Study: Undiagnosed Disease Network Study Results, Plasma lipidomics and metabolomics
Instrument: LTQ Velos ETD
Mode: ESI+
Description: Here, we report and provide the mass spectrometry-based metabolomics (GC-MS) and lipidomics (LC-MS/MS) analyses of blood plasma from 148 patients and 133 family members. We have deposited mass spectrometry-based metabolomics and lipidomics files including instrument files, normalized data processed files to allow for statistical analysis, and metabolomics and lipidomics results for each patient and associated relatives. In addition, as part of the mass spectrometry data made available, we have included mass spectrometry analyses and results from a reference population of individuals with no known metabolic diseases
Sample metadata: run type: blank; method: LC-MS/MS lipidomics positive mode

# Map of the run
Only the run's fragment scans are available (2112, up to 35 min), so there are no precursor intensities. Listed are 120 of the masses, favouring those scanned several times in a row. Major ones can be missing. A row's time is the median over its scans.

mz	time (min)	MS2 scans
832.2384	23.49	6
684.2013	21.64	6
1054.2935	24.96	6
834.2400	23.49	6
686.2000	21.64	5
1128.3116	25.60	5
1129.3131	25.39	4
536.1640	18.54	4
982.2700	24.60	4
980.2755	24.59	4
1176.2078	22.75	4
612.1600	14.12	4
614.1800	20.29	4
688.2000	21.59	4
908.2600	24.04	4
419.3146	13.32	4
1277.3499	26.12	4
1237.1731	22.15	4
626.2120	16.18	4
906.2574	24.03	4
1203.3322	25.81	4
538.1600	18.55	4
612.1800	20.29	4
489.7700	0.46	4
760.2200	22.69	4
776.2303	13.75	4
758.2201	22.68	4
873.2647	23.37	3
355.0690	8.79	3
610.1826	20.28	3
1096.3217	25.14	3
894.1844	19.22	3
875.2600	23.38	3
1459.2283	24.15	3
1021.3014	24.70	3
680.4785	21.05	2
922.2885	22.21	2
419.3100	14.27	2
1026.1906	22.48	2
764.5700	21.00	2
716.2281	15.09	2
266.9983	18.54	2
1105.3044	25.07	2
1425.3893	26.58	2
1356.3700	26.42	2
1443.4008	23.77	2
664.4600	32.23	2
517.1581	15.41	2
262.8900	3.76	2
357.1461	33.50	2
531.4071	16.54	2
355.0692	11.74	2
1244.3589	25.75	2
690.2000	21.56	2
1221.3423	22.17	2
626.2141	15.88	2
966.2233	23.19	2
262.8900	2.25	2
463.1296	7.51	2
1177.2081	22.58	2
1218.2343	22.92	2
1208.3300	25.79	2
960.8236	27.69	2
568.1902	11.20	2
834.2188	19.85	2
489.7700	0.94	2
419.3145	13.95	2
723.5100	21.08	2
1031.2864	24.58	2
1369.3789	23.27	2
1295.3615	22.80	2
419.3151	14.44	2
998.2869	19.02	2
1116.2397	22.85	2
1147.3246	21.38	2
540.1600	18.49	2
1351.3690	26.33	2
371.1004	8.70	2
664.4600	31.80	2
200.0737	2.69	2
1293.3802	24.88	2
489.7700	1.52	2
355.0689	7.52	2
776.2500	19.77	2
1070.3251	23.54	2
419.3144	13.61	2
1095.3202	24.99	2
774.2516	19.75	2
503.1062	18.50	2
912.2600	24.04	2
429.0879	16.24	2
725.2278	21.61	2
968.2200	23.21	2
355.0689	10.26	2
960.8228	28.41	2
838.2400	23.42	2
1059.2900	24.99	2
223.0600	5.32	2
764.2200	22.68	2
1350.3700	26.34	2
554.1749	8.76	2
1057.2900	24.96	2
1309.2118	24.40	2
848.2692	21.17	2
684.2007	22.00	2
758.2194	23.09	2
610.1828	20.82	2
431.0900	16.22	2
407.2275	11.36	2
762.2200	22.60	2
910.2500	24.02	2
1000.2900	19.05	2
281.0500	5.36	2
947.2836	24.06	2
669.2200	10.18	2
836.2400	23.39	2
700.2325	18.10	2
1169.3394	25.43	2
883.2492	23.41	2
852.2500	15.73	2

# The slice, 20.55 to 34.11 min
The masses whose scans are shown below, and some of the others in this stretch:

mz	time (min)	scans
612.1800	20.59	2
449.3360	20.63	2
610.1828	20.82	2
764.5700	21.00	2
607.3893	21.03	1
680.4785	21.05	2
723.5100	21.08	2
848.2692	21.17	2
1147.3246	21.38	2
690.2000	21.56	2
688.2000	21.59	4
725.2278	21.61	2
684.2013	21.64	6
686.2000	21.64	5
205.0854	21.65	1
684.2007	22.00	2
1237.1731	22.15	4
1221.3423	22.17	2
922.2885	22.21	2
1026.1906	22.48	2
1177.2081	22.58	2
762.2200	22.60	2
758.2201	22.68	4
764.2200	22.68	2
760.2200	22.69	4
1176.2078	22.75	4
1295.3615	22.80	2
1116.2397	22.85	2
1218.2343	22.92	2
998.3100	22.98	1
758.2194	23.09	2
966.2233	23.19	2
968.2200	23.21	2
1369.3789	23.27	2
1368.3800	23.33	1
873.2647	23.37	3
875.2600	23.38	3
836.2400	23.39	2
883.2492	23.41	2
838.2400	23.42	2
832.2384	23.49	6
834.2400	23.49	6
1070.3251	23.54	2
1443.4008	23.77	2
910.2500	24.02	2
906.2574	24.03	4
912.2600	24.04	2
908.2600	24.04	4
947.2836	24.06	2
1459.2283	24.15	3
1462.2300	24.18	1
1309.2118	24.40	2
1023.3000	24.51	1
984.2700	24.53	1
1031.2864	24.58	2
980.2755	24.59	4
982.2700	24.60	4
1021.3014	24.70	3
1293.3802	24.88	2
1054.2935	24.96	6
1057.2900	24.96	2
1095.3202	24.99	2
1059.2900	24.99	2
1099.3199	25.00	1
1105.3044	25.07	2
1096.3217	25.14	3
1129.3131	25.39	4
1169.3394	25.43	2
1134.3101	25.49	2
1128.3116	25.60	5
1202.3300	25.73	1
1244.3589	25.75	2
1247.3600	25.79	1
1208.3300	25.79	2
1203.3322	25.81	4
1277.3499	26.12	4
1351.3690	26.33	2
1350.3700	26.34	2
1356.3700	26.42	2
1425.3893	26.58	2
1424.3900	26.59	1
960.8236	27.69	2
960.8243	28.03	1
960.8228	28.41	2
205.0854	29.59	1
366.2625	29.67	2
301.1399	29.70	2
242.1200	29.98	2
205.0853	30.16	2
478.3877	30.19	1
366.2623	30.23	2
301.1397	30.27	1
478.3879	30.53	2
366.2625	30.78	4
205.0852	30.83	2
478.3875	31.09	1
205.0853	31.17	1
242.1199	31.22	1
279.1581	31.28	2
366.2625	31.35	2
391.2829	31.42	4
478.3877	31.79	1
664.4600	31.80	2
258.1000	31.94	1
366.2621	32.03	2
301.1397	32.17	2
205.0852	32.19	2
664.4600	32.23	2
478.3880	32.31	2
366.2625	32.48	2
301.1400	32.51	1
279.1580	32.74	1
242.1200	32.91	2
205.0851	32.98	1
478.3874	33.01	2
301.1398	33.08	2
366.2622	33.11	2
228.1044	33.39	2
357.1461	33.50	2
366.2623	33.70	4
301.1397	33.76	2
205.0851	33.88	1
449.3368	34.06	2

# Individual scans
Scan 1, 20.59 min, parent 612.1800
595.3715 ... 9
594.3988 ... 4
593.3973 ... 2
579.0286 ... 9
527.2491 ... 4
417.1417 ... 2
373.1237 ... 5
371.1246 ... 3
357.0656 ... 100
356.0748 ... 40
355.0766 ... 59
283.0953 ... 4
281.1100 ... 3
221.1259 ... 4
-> Reads as siloxane background ion. A better scan would help confirm this. (p = 0.93)

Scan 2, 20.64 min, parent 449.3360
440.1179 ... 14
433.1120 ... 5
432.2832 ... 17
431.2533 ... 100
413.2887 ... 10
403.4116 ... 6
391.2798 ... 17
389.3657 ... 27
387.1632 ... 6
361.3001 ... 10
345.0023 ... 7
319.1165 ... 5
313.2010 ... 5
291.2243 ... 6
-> Best ion formula, uncertain: C26H45N2O4+. A better scan would help confirm this. Some main peaks are unassigned, so the spectrum may be mixed.

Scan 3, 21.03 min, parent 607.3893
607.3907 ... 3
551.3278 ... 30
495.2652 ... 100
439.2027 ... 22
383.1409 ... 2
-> Neutral losses: C4H8 to 551.3278. Likely formula C38H55O4P ([M+H]+, ion C38H56O4P+). (p = 0.88). Class: Organic phosphoric acids and derivatives.
Candidates for C38H55O4P [M+H]+, with the chance of each:
- CC(C)(C)c1ccc(OP(=O)(Oc2ccc(C(C)(C)C)cc2C(C)(C)C)Oc2ccc(C(C)(C)C)cc2C(C)(C)C)cc1 (in silico): 0.16
- (2-tert-butylphenyl) bis(2,4-ditert-butylphenyl) phosphate, CC(C)(C)c1ccc(OP(=O)(Oc2ccccc2C(C)(C)C)Oc2ccc(C(C)(C)C)cc2C(C)(C)C)c(C(C)(C)C)c1: 0.04
- something else: 0.80

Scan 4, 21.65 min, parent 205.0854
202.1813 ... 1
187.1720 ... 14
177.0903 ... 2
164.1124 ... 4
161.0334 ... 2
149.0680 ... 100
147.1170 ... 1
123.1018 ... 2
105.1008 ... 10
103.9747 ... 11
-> Best ion formula, uncertain: C12H13O3+. A better scan would help confirm this. Some main peaks are unassigned, so the spectrum may be mixed.

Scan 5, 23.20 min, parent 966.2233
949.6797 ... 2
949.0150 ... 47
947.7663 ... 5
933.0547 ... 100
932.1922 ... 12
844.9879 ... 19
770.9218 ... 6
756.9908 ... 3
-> Reads as siloxane background ion. A better scan would help confirm this. (p = 0.93)

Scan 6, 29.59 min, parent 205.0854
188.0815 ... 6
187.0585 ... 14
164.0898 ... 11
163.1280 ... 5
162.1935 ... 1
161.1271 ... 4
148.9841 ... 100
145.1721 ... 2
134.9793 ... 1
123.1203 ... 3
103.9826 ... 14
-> Best ion formula, uncertain: C12H13O3+. A better scan would help confirm this. Some main peaks are unassigned, so the spectrum may be mixed.

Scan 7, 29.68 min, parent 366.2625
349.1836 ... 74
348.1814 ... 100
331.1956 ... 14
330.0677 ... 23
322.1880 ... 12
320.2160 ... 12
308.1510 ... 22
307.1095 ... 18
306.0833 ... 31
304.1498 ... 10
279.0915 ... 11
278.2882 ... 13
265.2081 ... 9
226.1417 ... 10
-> Best ion formula, uncertain: C21H36NO4+. A better scan would help confirm this. Some main peaks are unassigned, so the spectrum may be mixed.

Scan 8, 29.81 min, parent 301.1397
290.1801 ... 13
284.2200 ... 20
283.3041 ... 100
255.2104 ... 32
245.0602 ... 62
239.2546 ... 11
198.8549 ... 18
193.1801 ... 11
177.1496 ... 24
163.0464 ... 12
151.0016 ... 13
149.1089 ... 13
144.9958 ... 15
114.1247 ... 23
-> Best ion formula, uncertain: C16H22NaO4+. A better scan would help confirm this.

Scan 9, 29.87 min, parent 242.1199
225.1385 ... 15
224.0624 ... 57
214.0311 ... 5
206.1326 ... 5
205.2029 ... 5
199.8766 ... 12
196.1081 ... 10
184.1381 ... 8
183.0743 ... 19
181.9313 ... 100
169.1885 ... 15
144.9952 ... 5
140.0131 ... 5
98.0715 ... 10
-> Best ion formula, uncertain: C12H20NO2S+. A better scan would help confirm this. Some main peaks are unassigned, so the spectrum may be mixed.

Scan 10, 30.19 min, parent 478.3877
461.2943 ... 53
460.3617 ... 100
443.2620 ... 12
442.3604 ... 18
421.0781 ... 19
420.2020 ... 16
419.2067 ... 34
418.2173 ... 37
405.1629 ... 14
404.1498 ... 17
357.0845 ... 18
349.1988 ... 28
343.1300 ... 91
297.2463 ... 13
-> Best ion formula, uncertain: C29H52NO4+. A better scan would help confirm this. Some main peaks are unassigned, so the spectrum may be mixed.

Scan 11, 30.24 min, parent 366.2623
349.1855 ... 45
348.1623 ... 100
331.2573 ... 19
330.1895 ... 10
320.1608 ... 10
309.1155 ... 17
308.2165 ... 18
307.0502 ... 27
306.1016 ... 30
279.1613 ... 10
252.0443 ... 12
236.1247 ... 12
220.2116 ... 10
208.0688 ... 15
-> Best ion formula, uncertain: C21H36NO4+. A better scan would help confirm this. Some main peaks are unassigned, so the spectrum may be mixed.

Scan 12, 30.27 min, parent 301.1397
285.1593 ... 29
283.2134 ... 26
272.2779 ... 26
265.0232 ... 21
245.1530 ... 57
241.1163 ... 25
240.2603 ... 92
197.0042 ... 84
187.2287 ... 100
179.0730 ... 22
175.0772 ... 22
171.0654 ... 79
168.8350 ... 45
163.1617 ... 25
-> Best ion formula, uncertain: C16H22NaO4+. A better scan would help confirm this.

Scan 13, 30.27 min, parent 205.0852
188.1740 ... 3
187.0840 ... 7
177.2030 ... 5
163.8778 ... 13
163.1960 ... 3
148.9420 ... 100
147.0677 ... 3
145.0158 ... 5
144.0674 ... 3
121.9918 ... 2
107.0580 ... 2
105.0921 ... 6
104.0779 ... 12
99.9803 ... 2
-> Best ion formula, uncertain: C12H13O3+. A better scan would help confirm this. Some main peaks are unassigned, so the spectrum may be mixed.

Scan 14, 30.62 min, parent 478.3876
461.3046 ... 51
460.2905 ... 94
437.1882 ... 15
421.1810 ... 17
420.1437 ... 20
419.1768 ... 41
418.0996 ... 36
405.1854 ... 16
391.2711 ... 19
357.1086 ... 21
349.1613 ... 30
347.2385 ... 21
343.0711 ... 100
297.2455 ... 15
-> Best ion formula, uncertain: C29H52NO4+. A better scan would help confirm this. Some main peaks are unassigned, so the spectrum may be mixed.

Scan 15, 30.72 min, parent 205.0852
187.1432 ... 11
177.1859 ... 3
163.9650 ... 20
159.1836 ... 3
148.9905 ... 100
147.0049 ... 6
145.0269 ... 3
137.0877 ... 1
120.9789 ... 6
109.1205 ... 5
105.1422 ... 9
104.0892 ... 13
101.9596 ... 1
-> Best ion formula, uncertain: C12H13O3+. A better scan would help confirm this. Some main peaks are unassigned, so the spectrum may be mixed.

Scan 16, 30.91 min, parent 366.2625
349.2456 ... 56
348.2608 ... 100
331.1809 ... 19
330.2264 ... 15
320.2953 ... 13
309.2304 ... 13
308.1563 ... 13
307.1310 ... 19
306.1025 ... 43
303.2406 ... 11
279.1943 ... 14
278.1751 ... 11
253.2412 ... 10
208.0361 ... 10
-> Best ion formula, uncertain: C21H36NO4+. A better scan would help confirm this. Some main peaks are unassigned, so the spectrum may be mixed.

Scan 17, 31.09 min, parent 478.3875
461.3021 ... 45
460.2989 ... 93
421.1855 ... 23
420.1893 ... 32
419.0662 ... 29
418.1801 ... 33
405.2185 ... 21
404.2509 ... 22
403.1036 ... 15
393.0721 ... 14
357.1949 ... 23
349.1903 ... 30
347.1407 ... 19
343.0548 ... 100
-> Best ion formula, uncertain: C29H52NO4+. A better scan would help confirm this. Some main peaks are unassigned, so the spectrum may be mixed.

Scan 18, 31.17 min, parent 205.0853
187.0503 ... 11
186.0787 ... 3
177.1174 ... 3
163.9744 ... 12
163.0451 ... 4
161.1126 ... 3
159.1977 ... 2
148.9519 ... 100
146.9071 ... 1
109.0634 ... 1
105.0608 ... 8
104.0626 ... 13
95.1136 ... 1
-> Best ion formula, uncertain: C12H13O3+. A better scan would help confirm this. Some main peaks are unassigned, so the spectrum may be mixed.

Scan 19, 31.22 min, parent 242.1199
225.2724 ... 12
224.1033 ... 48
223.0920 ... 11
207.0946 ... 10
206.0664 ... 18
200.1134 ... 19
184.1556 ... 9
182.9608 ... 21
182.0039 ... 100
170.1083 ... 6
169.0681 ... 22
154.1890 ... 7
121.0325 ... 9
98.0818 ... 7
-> Best ion formula, uncertain: C12H20NO2S+. A better scan would help confirm this. Some main peaks are unassigned, so the spectrum may be mixed.

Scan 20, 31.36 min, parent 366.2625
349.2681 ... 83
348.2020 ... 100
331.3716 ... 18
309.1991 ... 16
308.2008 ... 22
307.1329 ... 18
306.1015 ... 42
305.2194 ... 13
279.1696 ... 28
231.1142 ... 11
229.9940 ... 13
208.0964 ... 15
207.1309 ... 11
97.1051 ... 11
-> Best ion formula, uncertain: C21H36NO4+. A better scan would help confirm this. Some main peaks are unassigned, so the spectrum may be mixed.

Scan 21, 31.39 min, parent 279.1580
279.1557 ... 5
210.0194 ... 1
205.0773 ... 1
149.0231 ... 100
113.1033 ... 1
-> Likely formula C16H22O4 ([M+H]+, ion C16H23O4+). (p = 0.83). Class: Benzene and substituted derivatives.
Candidates for C16H22O4 [M+H]+, with the chance of each:
- Octyl hydrogen phthalate, CCCCCCCCOC(=O)c1ccccc1C(=O)O: 0.25
- Diisobutyl phthalate, CC(C)COC(=O)c1ccccc1C(=O)OCC(C)C: 0.06
- Dibutyl phthalate, CCCCOC(=O)c1ccccc1C(=O)OCCCC: 0.06
- something else: 0.63

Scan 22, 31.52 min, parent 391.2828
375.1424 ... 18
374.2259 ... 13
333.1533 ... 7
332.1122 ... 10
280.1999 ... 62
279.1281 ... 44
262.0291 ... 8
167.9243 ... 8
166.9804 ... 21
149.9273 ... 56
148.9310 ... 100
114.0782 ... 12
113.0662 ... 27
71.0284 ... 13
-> Best ion formula, uncertain: C24H39O4+. A better scan would help confirm this. Some main peaks are unassigned, so the spectrum may be mixed.

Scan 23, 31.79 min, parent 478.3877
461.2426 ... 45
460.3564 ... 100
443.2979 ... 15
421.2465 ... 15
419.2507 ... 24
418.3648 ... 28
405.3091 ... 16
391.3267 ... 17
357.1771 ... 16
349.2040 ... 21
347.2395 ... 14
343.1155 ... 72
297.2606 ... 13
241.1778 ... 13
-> Neutral losses: C2H4O2 to 418.3648. Best ion formula, uncertain: C29H52NO4+. A better scan would help confirm this. Some main peaks are unassigned, so the spectrum may be mixed.

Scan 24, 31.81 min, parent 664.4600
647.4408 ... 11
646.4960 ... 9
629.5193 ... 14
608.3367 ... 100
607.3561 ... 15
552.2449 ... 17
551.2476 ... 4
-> Best ion formula, uncertain: C42H64O4P+. What was isolated is the M+1 isotope of that ion.

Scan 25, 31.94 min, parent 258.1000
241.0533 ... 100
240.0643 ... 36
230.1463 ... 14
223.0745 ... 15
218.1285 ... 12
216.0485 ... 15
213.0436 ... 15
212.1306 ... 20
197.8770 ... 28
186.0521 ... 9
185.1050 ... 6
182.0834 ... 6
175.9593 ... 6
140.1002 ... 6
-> Neutral losses: C2H7N to 213.0436.

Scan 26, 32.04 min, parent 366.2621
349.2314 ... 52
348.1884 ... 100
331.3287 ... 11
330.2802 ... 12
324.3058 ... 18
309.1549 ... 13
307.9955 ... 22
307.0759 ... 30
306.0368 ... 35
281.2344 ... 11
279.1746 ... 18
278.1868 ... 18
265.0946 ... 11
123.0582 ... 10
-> Best ion formula, uncertain: C21H36NO4+. A better scan would help confirm this. Some main peaks are unassigned, so the spectrum may be mixed.

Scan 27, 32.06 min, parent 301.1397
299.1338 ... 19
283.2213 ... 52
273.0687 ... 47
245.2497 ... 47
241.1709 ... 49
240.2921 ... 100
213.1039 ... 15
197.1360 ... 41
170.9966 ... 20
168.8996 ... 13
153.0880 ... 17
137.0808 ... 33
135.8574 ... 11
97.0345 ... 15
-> Best ion formula, uncertain: C16H22NaO4+. A better scan would help confirm this.

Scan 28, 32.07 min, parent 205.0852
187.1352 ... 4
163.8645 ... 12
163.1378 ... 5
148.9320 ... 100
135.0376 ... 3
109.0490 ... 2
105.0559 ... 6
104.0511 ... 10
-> Best ion formula, uncertain: C12H13O3+. A better scan would help confirm this. Some main peaks are unassigned, so the spectrum may be mixed.

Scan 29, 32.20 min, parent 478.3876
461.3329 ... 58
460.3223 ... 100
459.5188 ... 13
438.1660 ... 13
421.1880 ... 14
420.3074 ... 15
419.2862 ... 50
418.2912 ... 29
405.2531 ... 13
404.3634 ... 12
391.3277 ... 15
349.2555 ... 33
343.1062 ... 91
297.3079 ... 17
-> Best ion formula, uncertain: C29H52NO4+. A better scan would help confirm this. Some main peaks are unassigned, so the spectrum may be mixed.

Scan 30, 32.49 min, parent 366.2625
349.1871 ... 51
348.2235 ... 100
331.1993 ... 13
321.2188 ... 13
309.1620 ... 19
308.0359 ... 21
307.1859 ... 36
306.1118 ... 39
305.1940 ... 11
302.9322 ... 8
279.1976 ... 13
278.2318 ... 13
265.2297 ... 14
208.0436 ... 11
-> Best ion formula, uncertain: C21H36NO4+. A better scan would help confirm this. Some main peaks are unassigned, so the spectrum may be mixed.

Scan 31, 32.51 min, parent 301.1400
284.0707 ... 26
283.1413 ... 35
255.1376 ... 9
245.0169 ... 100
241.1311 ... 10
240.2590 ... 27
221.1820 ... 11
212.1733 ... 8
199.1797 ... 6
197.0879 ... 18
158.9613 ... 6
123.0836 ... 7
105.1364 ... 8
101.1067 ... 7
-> Best ion formula, uncertain: C16H22NaO4+. A better scan would help confirm this.

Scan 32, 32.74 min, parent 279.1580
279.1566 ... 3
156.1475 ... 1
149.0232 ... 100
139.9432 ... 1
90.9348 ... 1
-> Likely formula C16H22O4 ([M+H]+, ion C16H23O4+). (p = 0.83). Class: Benzene and substituted derivatives.
Candidates for C16H22O4 [M+H]+, with the chance of each:
- Octyl hydrogen phthalate, CCCCCCCCOC(=O)c1ccccc1C(=O)O: 0.25
- Diisobutyl phthalate, CC(C)COC(=O)c1ccccc1C(=O)OCC(C)C: 0.06
- Dibutyl phthalate, CCCCOC(=O)c1ccccc1C(=O)OCCCC: 0.06
- something else: 0.63

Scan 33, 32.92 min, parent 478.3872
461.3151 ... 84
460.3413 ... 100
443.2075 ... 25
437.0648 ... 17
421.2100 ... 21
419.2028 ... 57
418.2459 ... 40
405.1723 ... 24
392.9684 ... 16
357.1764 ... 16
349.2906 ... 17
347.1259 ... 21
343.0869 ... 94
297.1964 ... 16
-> Best ion formula, uncertain: C29H52NO4+. A better scan would help confirm this. Some main peaks are unassigned, so the spectrum may be mixed.

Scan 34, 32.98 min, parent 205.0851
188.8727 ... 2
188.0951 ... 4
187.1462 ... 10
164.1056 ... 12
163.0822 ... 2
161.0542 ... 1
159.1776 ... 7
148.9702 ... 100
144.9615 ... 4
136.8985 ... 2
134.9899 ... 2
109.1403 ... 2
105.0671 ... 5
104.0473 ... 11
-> Best ion formula, uncertain: C12H13O3+. A better scan would help confirm this. Some main peaks are unassigned, so the spectrum may be mixed.

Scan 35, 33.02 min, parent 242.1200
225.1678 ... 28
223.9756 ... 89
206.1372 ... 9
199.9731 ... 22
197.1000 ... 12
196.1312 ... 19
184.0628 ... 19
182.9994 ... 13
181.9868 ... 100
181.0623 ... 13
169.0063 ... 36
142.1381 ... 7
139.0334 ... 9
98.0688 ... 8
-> Neutral losses: CH3NO to 197.1000. Best ion formula, uncertain: C12H20NO2S+. A better scan would help confirm this. Some main peaks are unassigned, so the spectrum may be mixed.

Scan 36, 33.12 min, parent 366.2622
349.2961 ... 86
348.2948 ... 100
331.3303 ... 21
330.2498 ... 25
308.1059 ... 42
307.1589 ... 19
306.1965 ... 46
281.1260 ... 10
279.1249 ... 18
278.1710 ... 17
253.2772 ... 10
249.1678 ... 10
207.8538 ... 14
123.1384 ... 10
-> Best ion formula, uncertain: C21H36NO4+. A better scan would help confirm this. Some main peaks are unassigned, so the spectrum may be mixed.

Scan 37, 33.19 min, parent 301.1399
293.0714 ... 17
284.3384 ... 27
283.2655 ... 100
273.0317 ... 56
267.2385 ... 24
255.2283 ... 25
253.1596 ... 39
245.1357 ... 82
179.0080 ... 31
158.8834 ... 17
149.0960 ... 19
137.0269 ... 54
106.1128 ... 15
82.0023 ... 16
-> Best ion formula, uncertain: C16H22NaO4+. A better scan would help confirm this.

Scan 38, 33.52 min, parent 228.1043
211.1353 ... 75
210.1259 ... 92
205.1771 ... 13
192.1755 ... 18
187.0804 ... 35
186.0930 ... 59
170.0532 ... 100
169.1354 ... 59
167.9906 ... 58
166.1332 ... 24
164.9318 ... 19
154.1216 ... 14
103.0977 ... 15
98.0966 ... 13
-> Neutral losses: C2H2O to 186.0930. By mass alone: 98.0966 C6H12N+.

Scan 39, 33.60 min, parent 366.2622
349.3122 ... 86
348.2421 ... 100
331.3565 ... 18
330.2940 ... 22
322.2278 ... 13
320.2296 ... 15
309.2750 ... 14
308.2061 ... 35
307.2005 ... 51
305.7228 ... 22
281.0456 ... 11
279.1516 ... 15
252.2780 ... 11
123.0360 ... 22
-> Best ion formula, uncertain: C21H36NO4+. A better scan would help confirm this. Some main peaks are unassigned, so the spectrum may be mixed.

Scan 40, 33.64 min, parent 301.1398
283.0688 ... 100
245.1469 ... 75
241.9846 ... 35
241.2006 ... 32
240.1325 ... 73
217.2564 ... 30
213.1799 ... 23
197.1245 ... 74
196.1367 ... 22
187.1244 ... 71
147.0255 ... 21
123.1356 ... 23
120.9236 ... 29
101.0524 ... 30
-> Best ion formula, uncertain: C16H22NaO4+. A better scan would help confirm this.

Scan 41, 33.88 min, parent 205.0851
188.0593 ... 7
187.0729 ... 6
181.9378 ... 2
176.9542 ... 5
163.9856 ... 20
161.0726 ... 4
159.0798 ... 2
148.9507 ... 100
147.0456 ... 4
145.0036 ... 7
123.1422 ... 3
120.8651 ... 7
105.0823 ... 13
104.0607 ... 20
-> Best ion formula, uncertain: C12H13O3+. A better scan would help confirm this. Some main peaks are unassigned, so the spectrum may be mixed.

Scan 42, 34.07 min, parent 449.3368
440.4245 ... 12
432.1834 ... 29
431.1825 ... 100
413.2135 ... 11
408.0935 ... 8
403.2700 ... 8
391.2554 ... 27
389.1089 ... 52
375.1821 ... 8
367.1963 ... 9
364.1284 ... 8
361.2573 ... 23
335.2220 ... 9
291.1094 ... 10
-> Best ion formula, uncertain: C26H45N2O4+. A better scan would help confirm this. Some main peaks are unassigned, so the spectrum may be mixed.

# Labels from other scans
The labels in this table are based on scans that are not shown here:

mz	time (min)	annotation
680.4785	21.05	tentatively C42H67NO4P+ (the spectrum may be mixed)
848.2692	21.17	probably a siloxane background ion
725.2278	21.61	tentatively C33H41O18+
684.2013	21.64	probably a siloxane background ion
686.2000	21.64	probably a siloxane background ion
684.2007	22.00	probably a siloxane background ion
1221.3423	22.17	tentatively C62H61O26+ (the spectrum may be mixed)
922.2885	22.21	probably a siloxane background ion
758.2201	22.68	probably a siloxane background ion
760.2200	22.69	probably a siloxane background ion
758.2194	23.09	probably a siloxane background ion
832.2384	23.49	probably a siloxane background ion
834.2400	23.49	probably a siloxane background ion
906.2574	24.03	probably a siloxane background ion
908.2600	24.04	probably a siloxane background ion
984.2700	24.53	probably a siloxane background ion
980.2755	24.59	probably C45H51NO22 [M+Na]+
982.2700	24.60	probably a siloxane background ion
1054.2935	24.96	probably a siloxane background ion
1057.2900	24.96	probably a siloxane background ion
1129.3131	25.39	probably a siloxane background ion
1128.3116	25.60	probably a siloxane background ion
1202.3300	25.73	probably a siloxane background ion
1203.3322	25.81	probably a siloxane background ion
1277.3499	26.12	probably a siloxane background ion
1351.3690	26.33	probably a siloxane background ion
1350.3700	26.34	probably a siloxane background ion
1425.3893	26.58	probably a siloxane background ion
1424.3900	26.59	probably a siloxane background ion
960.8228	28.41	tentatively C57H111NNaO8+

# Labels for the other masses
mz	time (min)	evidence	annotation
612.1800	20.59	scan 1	probably a siloxane background ion
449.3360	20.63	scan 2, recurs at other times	tentatively C26H45N2O4+ (the spectrum may be mixed) (perhaps background, or a peak's tail)
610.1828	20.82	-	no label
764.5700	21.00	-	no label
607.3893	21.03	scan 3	probably C38H55O4P [M+H]+
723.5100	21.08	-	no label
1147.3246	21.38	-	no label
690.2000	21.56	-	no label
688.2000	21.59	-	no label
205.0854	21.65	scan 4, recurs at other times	tentatively C12H13O3+ (the spectrum may be mixed) (perhaps background, or a peak's tail)
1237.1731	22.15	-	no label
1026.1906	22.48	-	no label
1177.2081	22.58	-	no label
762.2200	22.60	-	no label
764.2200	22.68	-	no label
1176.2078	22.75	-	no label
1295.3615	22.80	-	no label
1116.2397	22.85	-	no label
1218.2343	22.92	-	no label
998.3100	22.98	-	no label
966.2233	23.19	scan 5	probably a siloxane background ion
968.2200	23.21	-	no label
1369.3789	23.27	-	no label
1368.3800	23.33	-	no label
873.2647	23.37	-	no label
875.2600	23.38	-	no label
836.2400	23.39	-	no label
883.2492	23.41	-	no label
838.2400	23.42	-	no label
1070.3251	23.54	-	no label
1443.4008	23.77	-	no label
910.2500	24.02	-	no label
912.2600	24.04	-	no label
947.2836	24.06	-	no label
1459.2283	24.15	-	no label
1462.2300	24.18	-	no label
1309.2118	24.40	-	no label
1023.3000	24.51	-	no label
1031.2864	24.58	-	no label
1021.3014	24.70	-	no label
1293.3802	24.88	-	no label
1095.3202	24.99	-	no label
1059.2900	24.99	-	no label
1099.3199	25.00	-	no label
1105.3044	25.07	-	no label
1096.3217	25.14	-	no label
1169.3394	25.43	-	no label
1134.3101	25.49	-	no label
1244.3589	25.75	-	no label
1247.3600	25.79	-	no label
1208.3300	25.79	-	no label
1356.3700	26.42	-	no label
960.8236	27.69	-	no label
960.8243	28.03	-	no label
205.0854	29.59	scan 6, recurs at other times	tentatively C12H13O3+ (the spectrum may be mixed) (perhaps background, or a peak's tail)
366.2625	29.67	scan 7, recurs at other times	tentatively C21H36NO4+ (the spectrum may be mixed) (perhaps background, or a peak's tail)
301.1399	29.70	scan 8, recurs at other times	tentatively C16H22NaO4+ (perhaps background, or a peak's tail)
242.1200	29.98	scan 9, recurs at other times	tentatively C12H20NO2S+ (the spectrum may be mixed) (perhaps background, or a peak's tail)
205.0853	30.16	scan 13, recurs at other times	tentatively C12H13O3+ (the spectrum may be mixed) (perhaps background, or a peak's tail)
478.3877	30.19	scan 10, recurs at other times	tentatively C29H52NO4+ (the spectrum may be mixed) (perhaps background, or a peak's tail)
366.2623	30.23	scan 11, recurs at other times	tentatively C21H36NO4+ (the spectrum may be mixed) (perhaps background, or a peak's tail)
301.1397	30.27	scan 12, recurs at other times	tentatively C16H22NaO4+ (perhaps background, or a peak's tail)
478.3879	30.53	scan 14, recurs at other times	tentatively C29H52NO4+ (the spectrum may be mixed) (perhaps background, or a peak's tail)
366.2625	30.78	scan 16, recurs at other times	tentatively C21H36NO4+ (the spectrum may be mixed) (perhaps background, or a peak's tail)
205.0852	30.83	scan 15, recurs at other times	tentatively C12H13O3+ (the spectrum may be mixed) (perhaps background, or a peak's tail)
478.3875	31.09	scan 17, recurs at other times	tentatively C29H52NO4+ (the spectrum may be mixed) (perhaps background, or a peak's tail)
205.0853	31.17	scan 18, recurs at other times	tentatively C12H13O3+ (the spectrum may be mixed) (perhaps background, or a peak's tail)
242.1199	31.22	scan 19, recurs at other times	tentatively C12H20NO2S+ (the spectrum may be mixed) (perhaps background, or a peak's tail)
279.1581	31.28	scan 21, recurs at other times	probably C16H22O4 [M+H]+ (perhaps background, or a peak's tail)
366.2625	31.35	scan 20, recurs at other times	tentatively C21H36NO4+ (the spectrum may be mixed) (perhaps background, or a peak's tail)
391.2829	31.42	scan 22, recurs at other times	tentatively C24H39O4+ (the spectrum may be mixed) (perhaps background, or a peak's tail)
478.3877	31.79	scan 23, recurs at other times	tentatively C29H52NO4+ (the spectrum may be mixed) (perhaps background, or a peak's tail)
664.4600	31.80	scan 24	perhaps an isotope peak of C42H64O4P+
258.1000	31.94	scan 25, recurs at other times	no label (perhaps background, or a peak's tail)
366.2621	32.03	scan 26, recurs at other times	tentatively C21H36NO4+ (the spectrum may be mixed) (perhaps background, or a peak's tail)
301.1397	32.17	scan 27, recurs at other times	tentatively C16H22NaO4+ (perhaps background, or a peak's tail)
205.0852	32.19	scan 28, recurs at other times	tentatively C12H13O3+ (the spectrum may be mixed) (perhaps background, or a peak's tail)
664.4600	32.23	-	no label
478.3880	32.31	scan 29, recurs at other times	tentatively C29H52NO4+ (the spectrum may be mixed) (perhaps background, or a peak's tail)
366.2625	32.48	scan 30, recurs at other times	tentatively C21H36NO4+ (the spectrum may be mixed) (perhaps background, or a peak's tail)
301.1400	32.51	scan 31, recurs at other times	tentatively C16H22NaO4+ (perhaps background, or a peak's tail)
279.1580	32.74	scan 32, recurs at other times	probably C16H22O4 [M+H]+ (perhaps background, or a peak's tail)
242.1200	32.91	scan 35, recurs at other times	tentatively C12H20NO2S+ (the spectrum may be mixed) (perhaps background, or a peak's tail)
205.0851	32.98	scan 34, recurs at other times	tentatively C12H13O3+ (the spectrum may be mixed) (perhaps background, or a peak's tail)
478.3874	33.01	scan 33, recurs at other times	tentatively C29H52NO4+ (the spectrum may be mixed) (perhaps background, or a peak's tail)
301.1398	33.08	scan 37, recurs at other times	tentatively C16H22NaO4+ (perhaps background, or a peak's tail)
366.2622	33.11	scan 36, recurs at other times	tentatively C21H36NO4+ (the spectrum may be mixed) (perhaps background, or a peak's tail)
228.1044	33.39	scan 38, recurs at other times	no label (perhaps background, or a peak's tail)
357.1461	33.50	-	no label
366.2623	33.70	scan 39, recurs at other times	tentatively C21H36NO4+ (the spectrum may be mixed) (perhaps background, or a peak's tail)
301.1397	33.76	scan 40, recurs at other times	tentatively C16H22NaO4+ (perhaps background, or a peak's tail)
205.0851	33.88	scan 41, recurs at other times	tentatively C12H13O3+ (the spectrum may be mixed) (perhaps background, or a peak's tail)
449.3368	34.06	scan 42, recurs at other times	tentatively C26H45N2O4+ (the spectrum may be mixed) (perhaps background, or a peak's tail)